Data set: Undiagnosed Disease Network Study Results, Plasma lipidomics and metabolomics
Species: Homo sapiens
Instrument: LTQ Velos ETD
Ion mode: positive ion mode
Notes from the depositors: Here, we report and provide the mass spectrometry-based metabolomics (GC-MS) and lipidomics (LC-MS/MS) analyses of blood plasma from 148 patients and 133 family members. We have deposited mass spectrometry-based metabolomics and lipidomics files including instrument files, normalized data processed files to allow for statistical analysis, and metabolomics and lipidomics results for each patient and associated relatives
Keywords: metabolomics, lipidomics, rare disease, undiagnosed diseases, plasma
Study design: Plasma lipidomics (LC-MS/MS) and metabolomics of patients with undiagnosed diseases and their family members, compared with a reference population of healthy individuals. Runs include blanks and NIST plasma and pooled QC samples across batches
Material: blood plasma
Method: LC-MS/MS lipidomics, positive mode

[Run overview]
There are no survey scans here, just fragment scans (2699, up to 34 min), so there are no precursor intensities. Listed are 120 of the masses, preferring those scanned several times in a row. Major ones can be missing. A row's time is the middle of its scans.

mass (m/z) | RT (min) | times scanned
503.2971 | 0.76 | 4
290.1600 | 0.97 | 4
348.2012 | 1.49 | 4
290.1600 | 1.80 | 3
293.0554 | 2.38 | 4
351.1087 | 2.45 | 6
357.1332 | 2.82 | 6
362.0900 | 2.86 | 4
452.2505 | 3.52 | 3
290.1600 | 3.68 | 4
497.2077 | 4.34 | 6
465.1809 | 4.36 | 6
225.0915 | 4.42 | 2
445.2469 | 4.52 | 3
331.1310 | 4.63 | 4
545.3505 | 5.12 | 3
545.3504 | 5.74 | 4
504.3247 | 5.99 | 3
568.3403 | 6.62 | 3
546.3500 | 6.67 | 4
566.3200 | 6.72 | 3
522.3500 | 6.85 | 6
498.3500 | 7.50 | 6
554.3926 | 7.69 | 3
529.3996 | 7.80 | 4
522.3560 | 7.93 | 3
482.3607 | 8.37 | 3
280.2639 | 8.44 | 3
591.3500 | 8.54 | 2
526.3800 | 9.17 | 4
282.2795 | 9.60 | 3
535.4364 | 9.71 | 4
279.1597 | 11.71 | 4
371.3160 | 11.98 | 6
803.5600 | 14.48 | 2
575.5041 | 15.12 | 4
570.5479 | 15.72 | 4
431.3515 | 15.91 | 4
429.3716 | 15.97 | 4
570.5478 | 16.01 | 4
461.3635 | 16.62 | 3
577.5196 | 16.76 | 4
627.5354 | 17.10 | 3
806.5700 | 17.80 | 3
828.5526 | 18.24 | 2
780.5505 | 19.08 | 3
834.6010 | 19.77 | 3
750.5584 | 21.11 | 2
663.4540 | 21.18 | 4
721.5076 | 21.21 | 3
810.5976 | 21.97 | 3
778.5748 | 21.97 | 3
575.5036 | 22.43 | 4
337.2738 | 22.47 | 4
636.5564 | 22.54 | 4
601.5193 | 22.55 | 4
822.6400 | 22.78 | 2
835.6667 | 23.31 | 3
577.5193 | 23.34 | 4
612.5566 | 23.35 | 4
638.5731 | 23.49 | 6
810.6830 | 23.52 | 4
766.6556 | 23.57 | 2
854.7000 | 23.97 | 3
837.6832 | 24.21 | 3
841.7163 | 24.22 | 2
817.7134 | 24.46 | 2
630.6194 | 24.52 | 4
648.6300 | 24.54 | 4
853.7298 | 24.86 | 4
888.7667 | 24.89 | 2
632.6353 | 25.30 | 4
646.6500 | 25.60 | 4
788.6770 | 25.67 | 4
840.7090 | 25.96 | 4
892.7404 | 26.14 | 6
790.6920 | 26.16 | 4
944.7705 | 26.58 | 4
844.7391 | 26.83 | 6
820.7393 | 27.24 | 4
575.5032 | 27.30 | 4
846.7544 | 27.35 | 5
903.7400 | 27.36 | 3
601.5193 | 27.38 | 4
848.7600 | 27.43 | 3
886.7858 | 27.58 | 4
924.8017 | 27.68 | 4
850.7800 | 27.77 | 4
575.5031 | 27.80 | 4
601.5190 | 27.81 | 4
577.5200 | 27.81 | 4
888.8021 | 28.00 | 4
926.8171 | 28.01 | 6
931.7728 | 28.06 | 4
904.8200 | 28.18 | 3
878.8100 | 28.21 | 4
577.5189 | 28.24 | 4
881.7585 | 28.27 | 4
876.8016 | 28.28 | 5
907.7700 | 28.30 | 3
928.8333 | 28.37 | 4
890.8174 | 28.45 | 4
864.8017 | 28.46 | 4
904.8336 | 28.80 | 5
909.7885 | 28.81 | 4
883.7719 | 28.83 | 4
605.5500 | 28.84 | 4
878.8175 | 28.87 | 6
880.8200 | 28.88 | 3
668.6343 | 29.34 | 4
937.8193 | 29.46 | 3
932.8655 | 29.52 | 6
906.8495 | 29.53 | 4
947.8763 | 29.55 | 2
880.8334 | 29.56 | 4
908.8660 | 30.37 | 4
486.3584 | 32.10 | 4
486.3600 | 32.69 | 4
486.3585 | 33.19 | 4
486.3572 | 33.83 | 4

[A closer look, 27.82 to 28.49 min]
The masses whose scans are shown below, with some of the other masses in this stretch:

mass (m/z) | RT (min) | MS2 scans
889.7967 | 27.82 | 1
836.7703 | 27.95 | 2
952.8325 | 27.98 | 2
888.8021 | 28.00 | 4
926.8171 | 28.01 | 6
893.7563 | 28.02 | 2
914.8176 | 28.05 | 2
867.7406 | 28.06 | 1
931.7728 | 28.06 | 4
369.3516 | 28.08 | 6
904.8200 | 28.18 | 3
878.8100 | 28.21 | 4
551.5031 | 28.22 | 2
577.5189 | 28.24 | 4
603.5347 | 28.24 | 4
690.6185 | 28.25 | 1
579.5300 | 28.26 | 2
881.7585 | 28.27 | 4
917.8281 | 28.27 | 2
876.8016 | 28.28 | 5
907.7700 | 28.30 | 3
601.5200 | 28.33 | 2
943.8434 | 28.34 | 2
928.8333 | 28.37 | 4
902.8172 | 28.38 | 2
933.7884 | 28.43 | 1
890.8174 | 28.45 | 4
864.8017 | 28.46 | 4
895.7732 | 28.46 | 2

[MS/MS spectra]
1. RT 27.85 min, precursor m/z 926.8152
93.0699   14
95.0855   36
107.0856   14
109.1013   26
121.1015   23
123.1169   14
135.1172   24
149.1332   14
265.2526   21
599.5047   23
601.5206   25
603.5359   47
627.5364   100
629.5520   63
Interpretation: Lipid: TG 56:5 (C59H104O6, [M+NH4]+). Sum composition; the individual chains are not resolved.
Assigned peaks: 93.0699 C7H9+; 95.0855 C7H11+; 107.0856 C8H11+; 109.1013 C8H13+; 121.1015 C9H13+; 123.1169 C9H15+; 135.1172 C10H15+; 149.1332 C11H17+; 265.2526 C18H33O+; 599.5047 C39H67O4+; 601.5206 C39H69O4+; 603.5359 C39H71O4+; 627.5364 C41H71O4+; 629.5520 C41H73O4+

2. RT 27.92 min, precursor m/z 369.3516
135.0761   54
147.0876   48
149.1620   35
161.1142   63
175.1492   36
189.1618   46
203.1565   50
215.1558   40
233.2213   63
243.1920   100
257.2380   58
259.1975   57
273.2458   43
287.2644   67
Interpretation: Ion formula probably C27H45+. A better scan would help confirm this. Some main peaks are unassigned, so the spectrum may be mixed.

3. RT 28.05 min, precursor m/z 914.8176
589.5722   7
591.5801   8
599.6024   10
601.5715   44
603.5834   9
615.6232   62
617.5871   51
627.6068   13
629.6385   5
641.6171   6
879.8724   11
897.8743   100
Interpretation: Ion formula probably C58H108NO6+. A better scan would help confirm this.

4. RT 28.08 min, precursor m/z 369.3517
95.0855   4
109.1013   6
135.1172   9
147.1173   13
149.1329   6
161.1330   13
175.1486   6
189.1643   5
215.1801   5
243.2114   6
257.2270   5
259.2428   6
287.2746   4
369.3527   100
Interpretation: Composition C27H45+; not identified further. (p = 1.00). Likely class: Steroids and steroid derivatives.
Assigned peaks: 95.0855 C7H11+; 109.1013 C8H13+; 135.1172 C10H15+; 147.1173 C11H15+; 149.1329 C11H17+; 161.1330 C12H17+; 175.1486 C13H19+ loss of C14H26; 189.1643 C14H21+ loss of C13H24; 215.1801 C16H23+ loss of C11H22; 243.2114 C18H27+ loss of C9H18; 257.2270 C19H29+ loss of C8H16; 259.2428 C19H31+ loss of C8H14; 287.2746 C21H35+ loss of C6H10; 369.3527 C27H45+ precursor

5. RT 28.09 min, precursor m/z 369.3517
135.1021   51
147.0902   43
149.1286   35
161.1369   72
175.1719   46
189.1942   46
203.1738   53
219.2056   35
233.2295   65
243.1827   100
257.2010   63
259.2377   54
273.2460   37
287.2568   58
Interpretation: Ion formula probably C27H45+. A better scan would help confirm this. Some main peaks are unassigned, so the spectrum may be mixed.

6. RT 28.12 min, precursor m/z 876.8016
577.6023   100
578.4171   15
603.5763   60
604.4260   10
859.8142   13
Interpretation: Ion formula probably C55H106NO6+. A better scan would help confirm this.

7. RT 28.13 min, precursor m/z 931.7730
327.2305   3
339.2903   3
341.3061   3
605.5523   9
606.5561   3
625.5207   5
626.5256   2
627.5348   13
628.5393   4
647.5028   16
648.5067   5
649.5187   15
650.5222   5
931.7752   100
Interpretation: This mass peaks at the same time as that of scan 1, and the two masses fit one molecule, C59H104O6, as [M+NH4]+ there and [M+Na]+ here. So this ion is probably C59H104NaO6+.
Assigned peaks: 327.2305 C20H32NaO2+; 339.2903 C21H39O3+; 341.3061 C21H41O3+; 605.5523 C39H73O4+; 625.5207 C41H69O4+; 647.5028 C41H68NaO4+; 931.7752 C59H104NaO6+ precursor

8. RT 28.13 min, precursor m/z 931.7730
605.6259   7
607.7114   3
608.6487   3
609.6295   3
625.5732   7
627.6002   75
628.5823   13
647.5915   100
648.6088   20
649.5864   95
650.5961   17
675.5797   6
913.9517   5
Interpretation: This mass peaks at the same time as that of scan 1, and together they fit one molecule, C59H104O6, as [M+NH4]+ there and [M+Na]+ here. The ion is then C59H104NaO6+.

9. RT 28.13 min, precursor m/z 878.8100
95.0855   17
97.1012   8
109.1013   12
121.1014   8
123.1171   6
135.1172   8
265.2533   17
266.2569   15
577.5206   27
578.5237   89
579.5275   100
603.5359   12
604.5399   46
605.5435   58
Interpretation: Ion formula probably C55H106NO6+. What was isolated is the M+2 isotope of that ion.

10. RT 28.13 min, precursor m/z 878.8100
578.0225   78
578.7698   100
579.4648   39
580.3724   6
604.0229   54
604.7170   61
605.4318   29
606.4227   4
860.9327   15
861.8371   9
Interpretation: Ion formula probably C55H106NO6+. What was isolated is the M+2 isotope of that ion.

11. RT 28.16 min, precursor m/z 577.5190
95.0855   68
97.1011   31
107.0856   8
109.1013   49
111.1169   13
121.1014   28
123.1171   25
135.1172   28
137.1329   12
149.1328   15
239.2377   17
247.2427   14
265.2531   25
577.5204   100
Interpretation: Composition C37H69O4+; not identified further. (p = 1.00). Likely class: Glycerolipids.
Assigned peaks: 95.0855 C7H11+; 97.1011 C7H13+; 107.0856 C8H11+; 109.1013 C8H13+; 111.1169 C8H15+; 121.1014 C9H13+; 123.1171 C9H15+; 135.1172 C10H15+; 137.1329 C10H17+; 149.1328 C11H17+; 239.2377 C16H31O+; 247.2427 C18H31+; 265.2531 C18H33O+; 577.5204 C37H69O4+ precursor

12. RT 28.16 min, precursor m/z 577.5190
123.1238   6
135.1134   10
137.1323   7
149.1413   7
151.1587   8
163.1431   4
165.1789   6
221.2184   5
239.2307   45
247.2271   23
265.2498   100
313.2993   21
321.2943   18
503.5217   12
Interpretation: Ion formula probably C37H69O4+.

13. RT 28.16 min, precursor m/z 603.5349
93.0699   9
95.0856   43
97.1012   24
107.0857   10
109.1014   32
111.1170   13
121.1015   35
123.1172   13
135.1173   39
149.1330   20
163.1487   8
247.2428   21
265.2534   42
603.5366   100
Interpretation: Composition C39H71O4+; not identified further. (p = 1.00). Likely class: Glycerolipids.
Assigned peaks: 93.0699 C7H9+; 95.0856 C7H11+; 97.1012 C7H13+; 107.0857 C8H11+; 109.1014 C8H13+; 111.1170 C8H15+; 121.1015 C9H13+; 123.1172 C9H15+; 135.1173 C10H15+; 149.1330 C11H17+; 163.1487 C12H19+; 247.2428 C18H31+; 265.2534 C18H33O+; 603.5366 C39H71O4+ precursor

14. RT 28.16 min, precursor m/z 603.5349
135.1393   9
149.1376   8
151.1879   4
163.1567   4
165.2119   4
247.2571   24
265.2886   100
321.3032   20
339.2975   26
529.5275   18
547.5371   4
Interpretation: Ion formula probably C39H71O4+. (p = 0.71).
Assigned peaks: 265.2886 C19H37+

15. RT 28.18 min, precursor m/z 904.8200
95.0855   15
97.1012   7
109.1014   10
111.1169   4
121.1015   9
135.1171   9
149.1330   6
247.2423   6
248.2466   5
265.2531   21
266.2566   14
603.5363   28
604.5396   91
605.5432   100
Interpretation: Ion formula probably C57H108NO6+. What was isolated is the M+2 isotope of that ion.

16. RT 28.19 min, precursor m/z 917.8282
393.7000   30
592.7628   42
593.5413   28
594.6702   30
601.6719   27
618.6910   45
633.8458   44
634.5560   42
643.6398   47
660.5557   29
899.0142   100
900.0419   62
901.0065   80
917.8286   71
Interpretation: Ion formula probably C57H109N2O6+. A better scan would help confirm this.

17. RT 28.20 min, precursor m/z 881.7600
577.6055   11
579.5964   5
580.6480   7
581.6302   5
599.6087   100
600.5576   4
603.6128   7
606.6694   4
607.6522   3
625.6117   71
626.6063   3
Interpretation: C55H102NaO6+; most likely C55H102O6 as [M+Na]+. No structure assigned. (p = 0.91). Likely class: Glycerolipids. A better scan would help confirm this.
Assigned peaks: 599.6087 C40H80NaO+; 625.6117 C40H81O4+

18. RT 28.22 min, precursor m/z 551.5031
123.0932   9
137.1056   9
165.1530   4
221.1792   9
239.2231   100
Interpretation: Composition C35H67O4+; not identified further. A better scan would help confirm this.

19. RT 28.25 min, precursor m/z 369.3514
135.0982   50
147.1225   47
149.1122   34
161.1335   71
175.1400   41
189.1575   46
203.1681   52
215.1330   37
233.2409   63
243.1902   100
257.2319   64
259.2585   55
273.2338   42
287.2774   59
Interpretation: Ion formula probably C27H45+. A better scan would help confirm this. Some main peaks are unassigned, so the spectrum may be mixed.

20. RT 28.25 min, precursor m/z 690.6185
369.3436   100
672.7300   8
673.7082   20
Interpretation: Ion formula probably C47H80NO2+. Some main peaks are unassigned, so the spectrum may be mixed.

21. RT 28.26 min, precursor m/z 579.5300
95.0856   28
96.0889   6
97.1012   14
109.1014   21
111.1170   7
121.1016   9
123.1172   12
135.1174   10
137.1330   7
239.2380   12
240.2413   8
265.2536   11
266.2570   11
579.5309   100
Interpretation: Small ions: 137.1330 C10H17+, 135.1174 C10H15+, 123.1172 C9H15+, 121.1016 C9H13+, 111.1170 C8H15+, 109.1014 C8H13+, 97.1012 C7H13+, 95.0856 C7H11+.

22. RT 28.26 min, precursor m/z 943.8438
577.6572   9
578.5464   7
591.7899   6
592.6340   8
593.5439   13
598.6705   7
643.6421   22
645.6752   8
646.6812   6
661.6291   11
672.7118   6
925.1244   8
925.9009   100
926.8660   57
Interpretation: Ion formula probably C59H111N2O6+. This ion alone may not settle the call. Some main peaks are unassigned, so the spectrum may be mixed.

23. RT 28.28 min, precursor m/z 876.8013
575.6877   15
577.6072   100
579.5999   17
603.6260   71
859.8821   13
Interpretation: Elutes with scan 17, and the two masses fit one molecule, C55H102O6, as [M+Na]+ there and [M+NH4]+ here. That would make the ion C55H106NO6+.

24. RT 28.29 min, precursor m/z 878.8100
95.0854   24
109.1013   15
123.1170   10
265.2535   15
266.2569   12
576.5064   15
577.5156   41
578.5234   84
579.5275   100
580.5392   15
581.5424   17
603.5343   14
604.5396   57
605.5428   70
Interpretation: Ion formula probably C55H106NO6+. What was isolated is the M+2 isotope of that ion.

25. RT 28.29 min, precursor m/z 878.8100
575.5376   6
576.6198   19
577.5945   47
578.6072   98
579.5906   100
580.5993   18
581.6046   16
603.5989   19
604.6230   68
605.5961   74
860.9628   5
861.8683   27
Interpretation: Composition C55H106NO6+; not identified further. What was isolated is the M+2 isotope of that ion.

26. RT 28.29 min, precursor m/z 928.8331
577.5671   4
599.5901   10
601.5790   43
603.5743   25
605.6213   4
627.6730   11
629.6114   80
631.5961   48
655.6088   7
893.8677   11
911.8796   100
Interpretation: Ion formula probably C59H110NO6+. A better scan would help confirm this.

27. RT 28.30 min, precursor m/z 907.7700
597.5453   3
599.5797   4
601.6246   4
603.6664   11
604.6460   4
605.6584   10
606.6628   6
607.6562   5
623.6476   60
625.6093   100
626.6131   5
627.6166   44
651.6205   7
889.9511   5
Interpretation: Composition C57H104NaO6+; not identified further. A better scan would help confirm this.

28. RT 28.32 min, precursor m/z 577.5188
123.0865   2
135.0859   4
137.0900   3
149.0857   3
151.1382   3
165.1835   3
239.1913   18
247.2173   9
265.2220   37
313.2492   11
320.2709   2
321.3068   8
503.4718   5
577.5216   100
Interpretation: Ion formula probably C37H69O4+. A better scan would help confirm this.

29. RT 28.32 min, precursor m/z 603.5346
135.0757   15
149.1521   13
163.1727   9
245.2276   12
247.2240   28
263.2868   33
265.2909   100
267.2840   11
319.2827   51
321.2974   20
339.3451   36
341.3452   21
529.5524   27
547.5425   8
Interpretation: Ion formula probably C39H71O4+.

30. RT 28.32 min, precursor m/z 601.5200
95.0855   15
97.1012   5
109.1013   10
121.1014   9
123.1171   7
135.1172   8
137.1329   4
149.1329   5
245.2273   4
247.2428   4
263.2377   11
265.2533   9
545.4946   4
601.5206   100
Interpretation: Ion formula probably C39H69O4+. (p = 0.85).
Assigned peaks: 95.0855 C7H11+; 97.1012 C7H13+; 109.1013 C8H13+; 121.1014 C9H13+; 123.1171 C9H15+; 135.1172 C10H15+; 137.1329 C10H17+; 149.1329 C11H17+; 245.2273 C18H29+; 247.2428 C18H31+; 263.2377 C18H31O+; 265.2533 C18H33O+; 545.4946 C36H65O3+ loss of C3H4O; 601.5206 C39H69O4+ precursor

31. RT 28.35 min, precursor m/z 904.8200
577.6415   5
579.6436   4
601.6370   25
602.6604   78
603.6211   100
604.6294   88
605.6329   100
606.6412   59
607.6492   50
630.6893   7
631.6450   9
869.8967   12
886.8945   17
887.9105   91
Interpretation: Ion formula probably C57H108NO6+. What was isolated is the M+2 isotope of that ion.

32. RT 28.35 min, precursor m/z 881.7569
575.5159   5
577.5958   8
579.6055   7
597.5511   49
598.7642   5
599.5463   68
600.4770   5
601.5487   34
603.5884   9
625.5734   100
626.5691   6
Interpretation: Composition C55H102NaO6+; not identified further. A better scan would help confirm this.

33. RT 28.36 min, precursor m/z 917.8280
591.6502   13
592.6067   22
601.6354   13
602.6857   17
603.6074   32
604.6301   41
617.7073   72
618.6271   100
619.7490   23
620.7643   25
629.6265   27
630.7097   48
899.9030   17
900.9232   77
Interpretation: Ion formula probably C57H109N2O6+. This ion alone may not settle the call.

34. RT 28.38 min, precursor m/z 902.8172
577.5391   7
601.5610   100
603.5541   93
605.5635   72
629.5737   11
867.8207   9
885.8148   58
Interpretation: Composition C57H108NO6+; not identified further.

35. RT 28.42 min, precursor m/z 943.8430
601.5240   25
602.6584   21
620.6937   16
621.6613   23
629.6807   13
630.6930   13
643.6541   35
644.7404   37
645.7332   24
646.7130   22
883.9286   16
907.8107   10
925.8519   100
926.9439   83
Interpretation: Ion formula probably C59H111N2O6+. This ion alone may not settle the call.

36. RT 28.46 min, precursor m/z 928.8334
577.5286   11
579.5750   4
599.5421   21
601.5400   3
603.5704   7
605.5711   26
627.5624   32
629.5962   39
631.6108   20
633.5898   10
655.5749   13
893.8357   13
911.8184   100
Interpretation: Composition C59H110NO6+; not identified further.

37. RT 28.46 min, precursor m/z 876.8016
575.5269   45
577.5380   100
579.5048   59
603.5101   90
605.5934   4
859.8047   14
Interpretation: This mass peaks at the same time as that of scan 17, and together they fit one molecule, C55H102O6, as [M+Na]+ there and [M+NH4]+ here. That would make the ion C55H106NO6+.

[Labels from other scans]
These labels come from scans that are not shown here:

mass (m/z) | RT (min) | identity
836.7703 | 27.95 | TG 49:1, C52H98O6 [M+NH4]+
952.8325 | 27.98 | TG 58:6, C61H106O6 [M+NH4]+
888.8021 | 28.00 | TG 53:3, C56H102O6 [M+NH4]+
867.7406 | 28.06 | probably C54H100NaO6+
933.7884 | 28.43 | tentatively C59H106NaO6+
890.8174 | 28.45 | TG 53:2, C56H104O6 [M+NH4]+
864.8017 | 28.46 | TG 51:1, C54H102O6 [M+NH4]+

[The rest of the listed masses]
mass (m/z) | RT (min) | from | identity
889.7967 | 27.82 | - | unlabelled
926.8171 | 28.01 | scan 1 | TG 56:5, C59H104O6 [M+NH4]+
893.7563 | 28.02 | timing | probably [M+Na]+ of the molecule that gives 888.8021 (TG 53:3)
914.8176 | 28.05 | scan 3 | tentatively C58H108NO6+
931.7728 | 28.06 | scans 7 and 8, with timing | probably [M+Na]+ of the molecule that gives 926.8171 (TG 56:5)
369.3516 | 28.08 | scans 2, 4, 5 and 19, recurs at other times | tentatively C27H45+ (the spectrum may be mixed) (perhaps background, or a peak's tail)
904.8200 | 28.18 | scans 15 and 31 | perhaps an isotope peak of C57H108NO6+
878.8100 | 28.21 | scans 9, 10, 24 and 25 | perhaps an isotope peak of C55H106NO6+
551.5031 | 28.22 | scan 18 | probably C35H67O4+
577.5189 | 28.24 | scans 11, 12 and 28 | C37H69O4+
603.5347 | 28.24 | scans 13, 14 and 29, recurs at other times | C39H71O4+ (perhaps background, or a peak's tail)
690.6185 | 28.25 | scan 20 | tentatively C47H80NO2+ (the spectrum may be mixed)
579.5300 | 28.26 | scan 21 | unlabelled
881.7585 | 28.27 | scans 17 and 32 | probably C55H102O6 [M+Na]+
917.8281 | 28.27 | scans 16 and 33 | tentatively C57H109N2O6+
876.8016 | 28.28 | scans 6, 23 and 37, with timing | probably [M+NH4]+ of the molecule that gives 881.7585 (C55H102O6)
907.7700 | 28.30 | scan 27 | probably C57H104NaO6+
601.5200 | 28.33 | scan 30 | tentatively C39H69O4+
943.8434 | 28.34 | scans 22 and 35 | tentatively C59H111N2O6+ (the spectrum may be mixed)
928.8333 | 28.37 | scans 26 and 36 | tentatively C59H110NO6+
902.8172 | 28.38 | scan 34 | probably C57H108NO6+
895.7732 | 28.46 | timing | probably [M+Na]+ of the molecule that gives 890.8174 (TG 53:2)

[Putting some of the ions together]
- At 28.00 min, 2 masses probably come from one molecule, TG 53:3 (C56H102O6): 888.8021 [M+NH4]+ and 893.7563 [M+Na]+.
- At 28.01 min, 2 masses probably come from one molecule, TG 56:5 (C59H104O6): 926.8171 [M+NH4]+ and 931.7728 [M+Na]+.
- At 28.27 min, 2 masses probably come from one molecule, C55H102O6: 881.7585 [M+Na]+ and 876.8016 [M+NH4]+.
- At 28.45 min, 2 masses probably come from one molecule, TG 53:2 (C56H104O6): 890.8174 [M+NH4]+ and 895.7732 [M+Na]+.